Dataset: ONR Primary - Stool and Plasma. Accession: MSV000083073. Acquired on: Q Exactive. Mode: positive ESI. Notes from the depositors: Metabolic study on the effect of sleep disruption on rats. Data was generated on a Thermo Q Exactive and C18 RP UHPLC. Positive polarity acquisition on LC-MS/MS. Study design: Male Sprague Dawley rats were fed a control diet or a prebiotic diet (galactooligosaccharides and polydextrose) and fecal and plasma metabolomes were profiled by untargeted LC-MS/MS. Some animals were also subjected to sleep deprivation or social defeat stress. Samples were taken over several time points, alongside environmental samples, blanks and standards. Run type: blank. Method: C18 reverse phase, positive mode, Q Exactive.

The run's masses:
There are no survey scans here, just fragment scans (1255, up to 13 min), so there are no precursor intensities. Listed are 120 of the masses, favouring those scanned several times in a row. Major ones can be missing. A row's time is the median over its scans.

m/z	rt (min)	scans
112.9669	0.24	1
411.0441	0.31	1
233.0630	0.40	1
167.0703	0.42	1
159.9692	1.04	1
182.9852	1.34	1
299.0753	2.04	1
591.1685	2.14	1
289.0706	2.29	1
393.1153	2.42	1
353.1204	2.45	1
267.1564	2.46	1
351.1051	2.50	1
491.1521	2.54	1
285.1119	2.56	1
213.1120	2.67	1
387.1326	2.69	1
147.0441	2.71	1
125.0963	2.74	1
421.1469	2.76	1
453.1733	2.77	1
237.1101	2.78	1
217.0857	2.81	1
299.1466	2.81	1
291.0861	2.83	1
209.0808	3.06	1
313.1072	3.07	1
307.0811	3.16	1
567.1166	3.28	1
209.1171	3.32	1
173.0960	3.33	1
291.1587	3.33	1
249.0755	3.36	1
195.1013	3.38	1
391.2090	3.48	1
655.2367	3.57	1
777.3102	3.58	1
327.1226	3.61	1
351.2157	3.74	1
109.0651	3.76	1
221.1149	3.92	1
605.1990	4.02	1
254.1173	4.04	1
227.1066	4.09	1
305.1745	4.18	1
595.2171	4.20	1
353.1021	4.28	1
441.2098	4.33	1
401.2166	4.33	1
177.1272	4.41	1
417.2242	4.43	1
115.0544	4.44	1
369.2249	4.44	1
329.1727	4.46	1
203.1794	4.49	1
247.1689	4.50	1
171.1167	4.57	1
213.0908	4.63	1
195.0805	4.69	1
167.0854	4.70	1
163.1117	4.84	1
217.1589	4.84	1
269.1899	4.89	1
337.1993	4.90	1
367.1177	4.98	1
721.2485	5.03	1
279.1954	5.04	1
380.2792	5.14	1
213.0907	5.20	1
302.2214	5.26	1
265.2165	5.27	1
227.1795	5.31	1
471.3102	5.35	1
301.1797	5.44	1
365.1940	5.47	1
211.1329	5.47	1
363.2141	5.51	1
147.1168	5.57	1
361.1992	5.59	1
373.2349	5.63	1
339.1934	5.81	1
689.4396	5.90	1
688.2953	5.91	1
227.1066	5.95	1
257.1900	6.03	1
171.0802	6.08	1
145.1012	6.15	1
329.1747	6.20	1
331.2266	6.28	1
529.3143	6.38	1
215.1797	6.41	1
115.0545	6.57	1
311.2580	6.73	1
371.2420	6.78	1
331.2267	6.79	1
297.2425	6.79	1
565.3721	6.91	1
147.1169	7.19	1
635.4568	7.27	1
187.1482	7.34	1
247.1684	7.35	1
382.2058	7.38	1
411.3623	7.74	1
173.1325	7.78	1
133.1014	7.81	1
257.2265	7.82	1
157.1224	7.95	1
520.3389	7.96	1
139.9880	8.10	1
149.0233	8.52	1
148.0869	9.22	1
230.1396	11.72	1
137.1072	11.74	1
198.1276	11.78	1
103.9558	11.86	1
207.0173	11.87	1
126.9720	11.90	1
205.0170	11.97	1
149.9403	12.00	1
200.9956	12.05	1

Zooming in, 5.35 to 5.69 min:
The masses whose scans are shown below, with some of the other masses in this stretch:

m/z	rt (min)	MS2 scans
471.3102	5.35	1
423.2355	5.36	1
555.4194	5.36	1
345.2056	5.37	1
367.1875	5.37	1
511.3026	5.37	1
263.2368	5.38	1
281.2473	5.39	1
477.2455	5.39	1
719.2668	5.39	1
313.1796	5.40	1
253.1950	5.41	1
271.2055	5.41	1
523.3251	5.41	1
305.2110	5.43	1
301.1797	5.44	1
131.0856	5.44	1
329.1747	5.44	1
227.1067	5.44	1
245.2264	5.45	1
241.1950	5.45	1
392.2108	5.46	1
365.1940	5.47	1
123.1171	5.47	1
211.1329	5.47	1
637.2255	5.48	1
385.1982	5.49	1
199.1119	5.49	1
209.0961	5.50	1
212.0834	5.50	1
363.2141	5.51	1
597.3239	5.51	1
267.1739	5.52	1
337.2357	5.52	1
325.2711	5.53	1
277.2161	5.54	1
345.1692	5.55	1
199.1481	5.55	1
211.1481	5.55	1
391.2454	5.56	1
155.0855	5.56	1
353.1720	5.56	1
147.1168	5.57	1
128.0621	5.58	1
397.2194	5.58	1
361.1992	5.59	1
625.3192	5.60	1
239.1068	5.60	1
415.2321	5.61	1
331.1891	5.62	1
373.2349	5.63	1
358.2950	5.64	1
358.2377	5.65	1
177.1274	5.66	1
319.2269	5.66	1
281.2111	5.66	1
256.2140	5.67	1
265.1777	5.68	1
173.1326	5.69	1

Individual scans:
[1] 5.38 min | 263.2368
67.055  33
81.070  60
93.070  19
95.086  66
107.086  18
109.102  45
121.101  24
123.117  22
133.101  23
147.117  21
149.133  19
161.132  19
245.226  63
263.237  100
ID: The ion is C18H31O+. (p = 1.00). Likely class: Fatty Acyls.
Peaks: m/z 263.237 precursor; m/z 245.226 C18H29+; m/z 161.132 C12H17+; m/z 149.133 C11H17+; m/z 147.117 C11H15+; m/z 133.101 C10H13+; m/z 123.117 C9H15+; m/z 121.101 C9H13+; m/z 109.102 C8H13+; m/z 107.086 C8H11+; m/z 95.086 C7H11+; m/z 93.070 C7H9+; m/z 81.070 C6H9+; m/z 67.055 C5H7+

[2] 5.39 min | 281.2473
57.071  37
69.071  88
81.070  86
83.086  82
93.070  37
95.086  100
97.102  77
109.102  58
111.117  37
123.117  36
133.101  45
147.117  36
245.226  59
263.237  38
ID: The ion is C18H33O2+. (p = 1.00).
Peaks: m/z 263.237 C18H31O+; m/z 245.226 C18H29+; m/z 147.117 C11H15+; m/z 133.101 C10H13+; m/z 123.117 C9H15+; m/z 111.117 C8H15+; m/z 109.102 C8H13+; m/z 97.102 C7H13+; m/z 95.086 C7H11+; m/z 93.070 C7H9+; m/z 83.086 C6H11+; m/z 81.070 C6H9+; m/z 69.071 C5H9+; m/z 57.071 C4H9+

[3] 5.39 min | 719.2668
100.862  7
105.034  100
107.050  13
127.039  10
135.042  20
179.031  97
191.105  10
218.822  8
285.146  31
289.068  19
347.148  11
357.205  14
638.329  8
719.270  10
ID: By mass alone: 127.039 C6H7O3+, 107.050 C7H7O+. Tentative formulas, best first: C37H44NaO13+, score 0.42. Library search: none.

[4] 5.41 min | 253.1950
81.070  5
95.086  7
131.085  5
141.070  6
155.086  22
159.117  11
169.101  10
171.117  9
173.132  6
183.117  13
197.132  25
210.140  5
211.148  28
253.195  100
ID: The ion is C19H25+. Possibly formed in the source. (p = 1.00).
Peaks: m/z 253.195 precursor; m/z 211.148 C16H19+; m/z 210.140 C16H18+•; m/z 197.132 C15H17+; m/z 183.117 C14H15+; m/z 173.132 C13H17+; m/z 171.117 C13H15+; m/z 169.101 C13H13+; m/z 159.117 C12H15+; m/z 155.086 C12H11+; m/z 141.070 C11H9+; m/z 131.085 C10H11+; m/z 95.086 C7H11+; m/z 81.070 C6H9+

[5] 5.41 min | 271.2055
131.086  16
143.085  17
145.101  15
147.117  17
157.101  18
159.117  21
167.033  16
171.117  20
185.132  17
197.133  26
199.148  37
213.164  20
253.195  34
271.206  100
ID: The ion is C19H27O+. (p = 1.00). Likely class: Steroids and steroid derivatives.
Peaks: m/z 271.206 precursor; m/z 253.195 C19H25+; m/z 213.164 C16H21+; m/z 199.148 C15H19+; m/z 197.133 C15H17+; m/z 185.132 C14H17+; m/z 171.117 C13H15+; m/z 159.117 C12H15+; m/z 157.101 C12H13+; m/z 147.117 C11H15+; m/z 145.101 C11H13+; m/z 143.085 C11H11+; m/z 131.086 C10H11+

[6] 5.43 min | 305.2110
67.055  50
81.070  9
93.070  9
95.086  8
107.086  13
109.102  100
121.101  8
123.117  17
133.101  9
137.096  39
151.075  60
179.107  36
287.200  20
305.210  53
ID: The ion is C19H29O3+. (p = 1.00).
Peaks: m/z 305.210 precursor; m/z 287.200 C19H27O2+; m/z 179.107 C11H15O2+; m/z 151.075 C9H11O2+; m/z 137.096 C9H13O+; m/z 133.101 C10H13+; m/z 123.117 C9H15+; m/z 121.101 C9H13+; m/z 109.102 C8H13+; m/z 107.086 C8H11+; m/z 95.086 C7H11+; m/z 93.070 C7H9+; m/z 81.070 C6H9+; m/z 67.055 C5H7+

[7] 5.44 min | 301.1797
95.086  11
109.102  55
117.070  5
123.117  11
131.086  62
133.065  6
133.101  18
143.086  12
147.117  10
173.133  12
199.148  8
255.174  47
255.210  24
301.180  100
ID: The ion is C19H25O3+. (p = 1.00).
Peaks: m/z 301.180 precursor; m/z 255.174 C18H23O+; m/z 199.148 C15H19+; m/z 173.133 C13H17+; m/z 147.117 C11H15+; m/z 143.086 C11H11+; m/z 133.101 C10H13+; m/z 133.065 C9H9O+; m/z 131.086 C10H11+; m/z 123.117 C9H15+; m/z 117.070 C9H9+; m/z 109.102 C8H13+; m/z 95.086 C7H11+

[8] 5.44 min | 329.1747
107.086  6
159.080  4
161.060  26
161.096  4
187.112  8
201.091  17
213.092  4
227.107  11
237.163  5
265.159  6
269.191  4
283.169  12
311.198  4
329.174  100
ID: The ion is C20H25O4+. (p = 1.00).
Peaks: m/z 329.174 precursor; m/z 283.169 C19H23O2+; m/z 265.159 C19H21O+; m/z 237.163 C18H21+; m/z 227.107 C15H15O2+; m/z 213.092 C14H13O2+; m/z 201.091 C13H13O2+; m/z 187.112 C13H15O+; m/z 161.096 C11H13O+; m/z 161.060 C10H9O2+; m/z 159.080 C11H11O+; m/z 107.086 C8H11+

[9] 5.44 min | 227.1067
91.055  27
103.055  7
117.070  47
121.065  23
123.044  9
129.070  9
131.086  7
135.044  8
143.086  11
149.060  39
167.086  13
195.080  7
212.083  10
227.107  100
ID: The ion is C15H15O2+. (p = 1.00). Likely class: Stilbenes.
Peaks: m/z 227.107 precursor; m/z 212.083 C14H12O2+•; m/z 195.080 C14H11O+; m/z 167.086 C13H11+; m/z 149.060 C9H9O2+; m/z 143.086 C11H11+; m/z 135.044 C8H7O2+; m/z 131.086 C10H11+; m/z 129.070 C10H9+; m/z 123.044 C7H7O2+; m/z 121.065 C8H9O+; m/z 117.070 C9H9+; m/z 103.055 C8H7+; m/z 91.055 C7H7+

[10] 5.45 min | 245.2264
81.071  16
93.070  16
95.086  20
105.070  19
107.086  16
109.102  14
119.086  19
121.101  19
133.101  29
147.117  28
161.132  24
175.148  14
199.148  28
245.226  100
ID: The ion is C18H29+. (p = 1.00).
Peaks: m/z 245.226 precursor; m/z 175.148 C13H19+; m/z 161.132 C12H17+; m/z 147.117 C11H15+; m/z 133.101 C10H13+; m/z 121.101 C9H13+; m/z 119.086 C9H11+; m/z 109.102 C8H13+; m/z 107.086 C8H11+; m/z 105.070 C8H9+; m/z 95.086 C7H11+; m/z 93.070 C7H9+; m/z 81.071 C6H9+

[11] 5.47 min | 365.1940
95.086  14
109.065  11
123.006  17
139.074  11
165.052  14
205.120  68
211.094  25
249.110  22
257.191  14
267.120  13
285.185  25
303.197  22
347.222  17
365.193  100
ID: By mass alone: 109.065 C7H9O+, 95.086 C7H11+. No confident formula. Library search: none.

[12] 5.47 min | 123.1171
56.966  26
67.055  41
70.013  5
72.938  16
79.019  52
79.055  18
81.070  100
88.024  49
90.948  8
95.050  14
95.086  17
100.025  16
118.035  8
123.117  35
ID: The ion is C9H15+. (p = 0.98).
Peaks: m/z 123.117 precursor; m/z 95.086 C7H11+; m/z 81.070 C6H9+; m/z 79.055 C6H7+; m/z 67.055 C5H7+

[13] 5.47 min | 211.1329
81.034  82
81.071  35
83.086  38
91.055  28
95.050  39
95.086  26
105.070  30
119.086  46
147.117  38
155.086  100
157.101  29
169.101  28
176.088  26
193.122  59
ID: The ion is C12H19O3+. (p = 1.00).
Peaks: m/z 193.122 C12H17O2+; m/z 157.101 C12H13+; m/z 147.117 C11H15+; m/z 119.086 C9H11+; m/z 105.070 C8H9+; m/z 95.086 C7H11+; m/z 95.050 C6H7O+; m/z 91.055 C7H7+; m/z 83.086 C6H11+; m/z 81.071 C6H9+; m/z 81.034 C5H5O+

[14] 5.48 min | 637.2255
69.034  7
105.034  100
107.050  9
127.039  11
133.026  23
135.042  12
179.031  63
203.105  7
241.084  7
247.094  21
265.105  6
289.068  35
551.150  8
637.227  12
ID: By mass alone: 127.039 C6H7O3+, 107.050 C7H7O+. Tentative formulas, best first: C32H38NaO12+, score 0.39. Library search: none.

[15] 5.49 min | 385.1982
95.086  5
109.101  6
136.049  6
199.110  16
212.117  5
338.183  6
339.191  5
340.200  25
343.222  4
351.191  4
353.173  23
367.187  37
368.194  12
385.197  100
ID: Neutral losses: H2O to 367.187, CH4O to 353.173. By mass alone: 109.101 C8H13+, 95.086 C7H11+. No confident formula. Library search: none.

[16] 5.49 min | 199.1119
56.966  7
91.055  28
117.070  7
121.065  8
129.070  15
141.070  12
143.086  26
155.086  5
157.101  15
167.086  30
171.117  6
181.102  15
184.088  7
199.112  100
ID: The ion is C14H15O+. (p = 0.99).
Peaks: m/z 199.112 precursor; m/z 184.088 C13H12O+•; m/z 181.102 C14H13+; m/z 171.117 C13H15+; m/z 167.086 C13H11+; m/z 157.101 C12H13+; m/z 155.086 C12H11+; m/z 143.086 C11H11+; m/z 141.070 C11H9+; m/z 129.070 C10H9+; m/z 121.065 C8H9O+; m/z 117.070 C9H9+; m/z 91.055 C7H7+

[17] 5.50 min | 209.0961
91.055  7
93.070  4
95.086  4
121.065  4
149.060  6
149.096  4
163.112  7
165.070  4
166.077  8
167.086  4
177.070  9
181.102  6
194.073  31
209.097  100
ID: The ion is C15H13O+. (p = 0.99).
Peaks: m/z 209.097 precursor; m/z 194.073 C14H10O+•; m/z 181.102 C14H13+; m/z 177.070 C14H9+; m/z 167.086 C13H11+; m/z 166.077 C13H10+•; m/z 165.070 C13H9+; m/z 121.065 C8H9O+; m/z 93.070 C7H9+; m/z 91.055 C7H7+

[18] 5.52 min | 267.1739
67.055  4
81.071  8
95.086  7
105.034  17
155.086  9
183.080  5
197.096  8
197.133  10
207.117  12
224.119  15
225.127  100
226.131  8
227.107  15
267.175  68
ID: The ion is C19H23O+. (p = 1.00).
Peaks: m/z 267.175 precursor; m/z 225.127 C16H17O+; m/z 224.119 C16H16O+•; m/z 207.117 C16H15+; m/z 197.133 C15H17+; m/z 197.096 C14H13O+; m/z 183.080 C13H11O+; m/z 155.086 C12H11+; m/z 105.034 C7H5O+; m/z 95.086 C7H11+; m/z 81.071 C6H9+

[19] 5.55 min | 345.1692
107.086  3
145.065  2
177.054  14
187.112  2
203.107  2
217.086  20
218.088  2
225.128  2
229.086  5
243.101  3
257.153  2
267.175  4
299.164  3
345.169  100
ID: Likely formula C20H24O5 ([M+H]+, ion C20H25O5+). (p = 0.97).
Peaks: m/z 345.169 precursor; m/z 267.175 C19H23O+; m/z 257.153 C17H21O2+; m/z 229.086 C14H13O3+; m/z 225.128 C16H17O+; m/z 217.086 C13H13O3+; m/z 203.107 C13H15O2+; m/z 187.112 C13H15O+; m/z 177.054 C10H9O3+; m/z 145.065 C10H9O+; m/z 107.086 C8H11+

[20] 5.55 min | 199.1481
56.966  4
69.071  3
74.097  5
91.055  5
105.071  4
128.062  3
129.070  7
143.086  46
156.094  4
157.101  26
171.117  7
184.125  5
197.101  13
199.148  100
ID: The ion is C15H19+. (p = 1.00).
Peaks: m/z 199.148 precursor; m/z 184.125 C14H16+•; m/z 171.117 C13H15+; m/z 157.101 C12H13+; m/z 143.086 C11H11+; m/z 129.070 C10H9+; m/z 105.071 C8H9+; m/z 91.055 C7H7+; m/z 69.071 C5H9+

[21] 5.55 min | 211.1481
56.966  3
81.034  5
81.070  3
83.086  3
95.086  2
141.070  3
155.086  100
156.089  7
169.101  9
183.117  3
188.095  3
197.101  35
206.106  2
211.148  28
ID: The ion is C16H19+. (p = 0.98).
Peaks: m/z 211.148 precursor; m/z 169.101 C13H13+; m/z 155.086 C12H11+

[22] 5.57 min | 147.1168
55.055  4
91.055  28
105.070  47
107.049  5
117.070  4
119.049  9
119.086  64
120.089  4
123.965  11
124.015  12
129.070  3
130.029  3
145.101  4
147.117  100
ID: The ion is C11H15+. (p = 1.00).
Peaks: m/z 147.117 precursor; m/z 119.086 C9H11+; m/z 117.070 C9H9+; m/z 105.070 C8H9+; m/z 91.055 C7H7+; m/z 55.055 C4H7+

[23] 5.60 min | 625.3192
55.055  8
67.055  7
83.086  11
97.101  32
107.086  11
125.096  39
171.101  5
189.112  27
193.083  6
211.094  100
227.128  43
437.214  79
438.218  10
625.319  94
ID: Ion formula probably C30H50NaO12+.
Peaks: m/z 625.319 precursor; m/z 227.128 C12H19O4+; m/z 211.094 C9H16NaO4+; m/z 189.112 C9H17O4+; m/z 171.101 C9H15O3+; m/z 125.096 C8H13O+; m/z 107.086 C8H11+; m/z 97.101 C7H13+; m/z 83.086 C6H11+; m/z 67.055 C5H7+; m/z 55.055 C4H7+

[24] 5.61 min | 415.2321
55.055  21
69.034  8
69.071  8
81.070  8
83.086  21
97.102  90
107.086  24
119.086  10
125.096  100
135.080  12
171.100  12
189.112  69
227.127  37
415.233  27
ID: The ion is C21H35O8+. (p = 0.94).
Peaks: m/z 415.233 precursor; m/z 189.112 C9H17O4+; m/z 135.080 C9H11O+; m/z 125.096 C8H13O+; m/z 119.086 C9H11+; m/z 107.086 C8H11+; m/z 97.102 C7H13+; m/z 83.086 C6H11+; m/z 81.070 C6H9+; m/z 69.071 C5H9+; m/z 69.034 C4H5O+; m/z 55.055 C4H7+

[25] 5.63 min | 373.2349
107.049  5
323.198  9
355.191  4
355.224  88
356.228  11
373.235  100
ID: Likely formula C21H34O4 ([M+Na]+, ion C21H34NaO4+). (p = 0.96).
Peaks: m/z 373.235 precursor; m/z 355.224 C21H32NaO3+; m/z 107.049 C7H7O+

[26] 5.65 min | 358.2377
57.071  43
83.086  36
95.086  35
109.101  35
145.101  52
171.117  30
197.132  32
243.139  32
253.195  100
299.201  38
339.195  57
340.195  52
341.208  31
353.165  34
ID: By mass alone: 171.117 C13H15+, 145.101 C11H13+, 109.101 C8H13+. No confident formula. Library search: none.

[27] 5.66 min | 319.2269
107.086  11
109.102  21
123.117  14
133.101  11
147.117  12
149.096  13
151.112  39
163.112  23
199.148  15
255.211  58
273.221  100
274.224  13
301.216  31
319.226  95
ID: The ion is C20H31O3+. (p = 1.00).
Peaks: m/z 319.226 precursor; m/z 301.216 C20H29O2+; m/z 273.221 C19H29O+; m/z 255.211 C19H27+; m/z 199.148 C15H19+; m/z 163.112 C11H15O+; m/z 151.112 C10H15O+; m/z 149.096 C10H13O+; m/z 147.117 C11H15+; m/z 133.101 C10H13+; m/z 123.117 C9H15+; m/z 109.102 C8H13+; m/z 107.086 C8H11+

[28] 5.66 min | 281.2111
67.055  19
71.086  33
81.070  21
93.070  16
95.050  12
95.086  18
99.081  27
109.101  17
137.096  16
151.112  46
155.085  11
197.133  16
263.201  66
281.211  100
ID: Likely formula C17H28O3 ([M+H]+, ion C17H29O3+). (p = 0.89).
Peaks: m/z 281.211 precursor; m/z 263.201 C17H27O2+; m/z 197.133 C15H17+; m/z 151.112 C10H15O+; m/z 137.096 C9H13O+; m/z 109.101 C8H13+; m/z 99.081 C6H11O+; m/z 95.086 C7H11+; m/z 95.050 C6H7O+; m/z 93.070 C7H9+; m/z 81.070 C6H9+; m/z 71.086 C5H11+; m/z 67.055 C5H7+
Structure candidates for C17H28O3 [M+H]+, most likely first: 5-Pentyl-2-furanoctanoic acid, CCCCCc1ccc(CCCCCCCC(=O)O)o1 0.34; not listed 0.66

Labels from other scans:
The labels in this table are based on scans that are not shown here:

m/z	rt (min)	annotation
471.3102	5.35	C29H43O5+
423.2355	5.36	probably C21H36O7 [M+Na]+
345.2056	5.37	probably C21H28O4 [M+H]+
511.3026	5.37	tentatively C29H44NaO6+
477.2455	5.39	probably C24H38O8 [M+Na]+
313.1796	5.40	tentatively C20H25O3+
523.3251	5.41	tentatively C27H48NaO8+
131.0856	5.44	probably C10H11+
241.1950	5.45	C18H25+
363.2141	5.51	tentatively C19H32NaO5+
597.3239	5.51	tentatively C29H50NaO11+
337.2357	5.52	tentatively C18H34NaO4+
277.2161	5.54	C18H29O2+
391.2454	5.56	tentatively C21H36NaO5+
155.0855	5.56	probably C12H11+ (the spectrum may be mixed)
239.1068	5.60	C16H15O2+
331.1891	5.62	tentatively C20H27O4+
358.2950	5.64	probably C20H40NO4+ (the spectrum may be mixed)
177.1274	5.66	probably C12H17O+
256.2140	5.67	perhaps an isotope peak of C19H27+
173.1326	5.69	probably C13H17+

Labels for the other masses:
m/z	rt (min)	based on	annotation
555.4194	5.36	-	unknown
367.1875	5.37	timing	probably [M+Na]+ of the molecule that gives 345.2056 (C21H28O4)
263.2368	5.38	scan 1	C18H31O+
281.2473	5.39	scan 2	C18H33O2+
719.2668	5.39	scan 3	unknown
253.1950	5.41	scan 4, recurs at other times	C19H25+ (perhaps background, or a peak's tail)
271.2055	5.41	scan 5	C19H27O+
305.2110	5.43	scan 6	C19H29O3+
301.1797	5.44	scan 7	C19H25O3+
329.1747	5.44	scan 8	C20H25O4+
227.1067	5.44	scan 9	C15H15O2+
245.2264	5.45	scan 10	C18H29+
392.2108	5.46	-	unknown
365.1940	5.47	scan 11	unknown
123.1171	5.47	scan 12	C9H15+
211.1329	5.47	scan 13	C12H19O3+
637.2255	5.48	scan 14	unknown
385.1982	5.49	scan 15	unknown
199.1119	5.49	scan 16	C14H15O+
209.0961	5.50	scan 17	C15H13O+
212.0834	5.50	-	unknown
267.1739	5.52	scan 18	C19H23O+
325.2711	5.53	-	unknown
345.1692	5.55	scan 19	probably C20H24O5 [M+H]+
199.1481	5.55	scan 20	C15H19+
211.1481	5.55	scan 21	C16H19+
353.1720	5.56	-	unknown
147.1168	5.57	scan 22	C11H15+
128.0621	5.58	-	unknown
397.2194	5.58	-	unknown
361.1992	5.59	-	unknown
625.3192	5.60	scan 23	tentatively C30H50NaO12+
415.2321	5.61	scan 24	C21H35O8+
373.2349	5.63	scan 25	probably C21H34O4 [M+Na]+
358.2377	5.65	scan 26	unknown
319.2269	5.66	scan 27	C20H31O3+
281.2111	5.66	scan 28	probably C17H28O3 [M+H]+
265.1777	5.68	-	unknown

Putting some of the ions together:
- At 5.37 min, 2 masses probably come from one molecule, C21H28O4: 345.2056 [M+H]+ and 367.1875 [M+Na]+.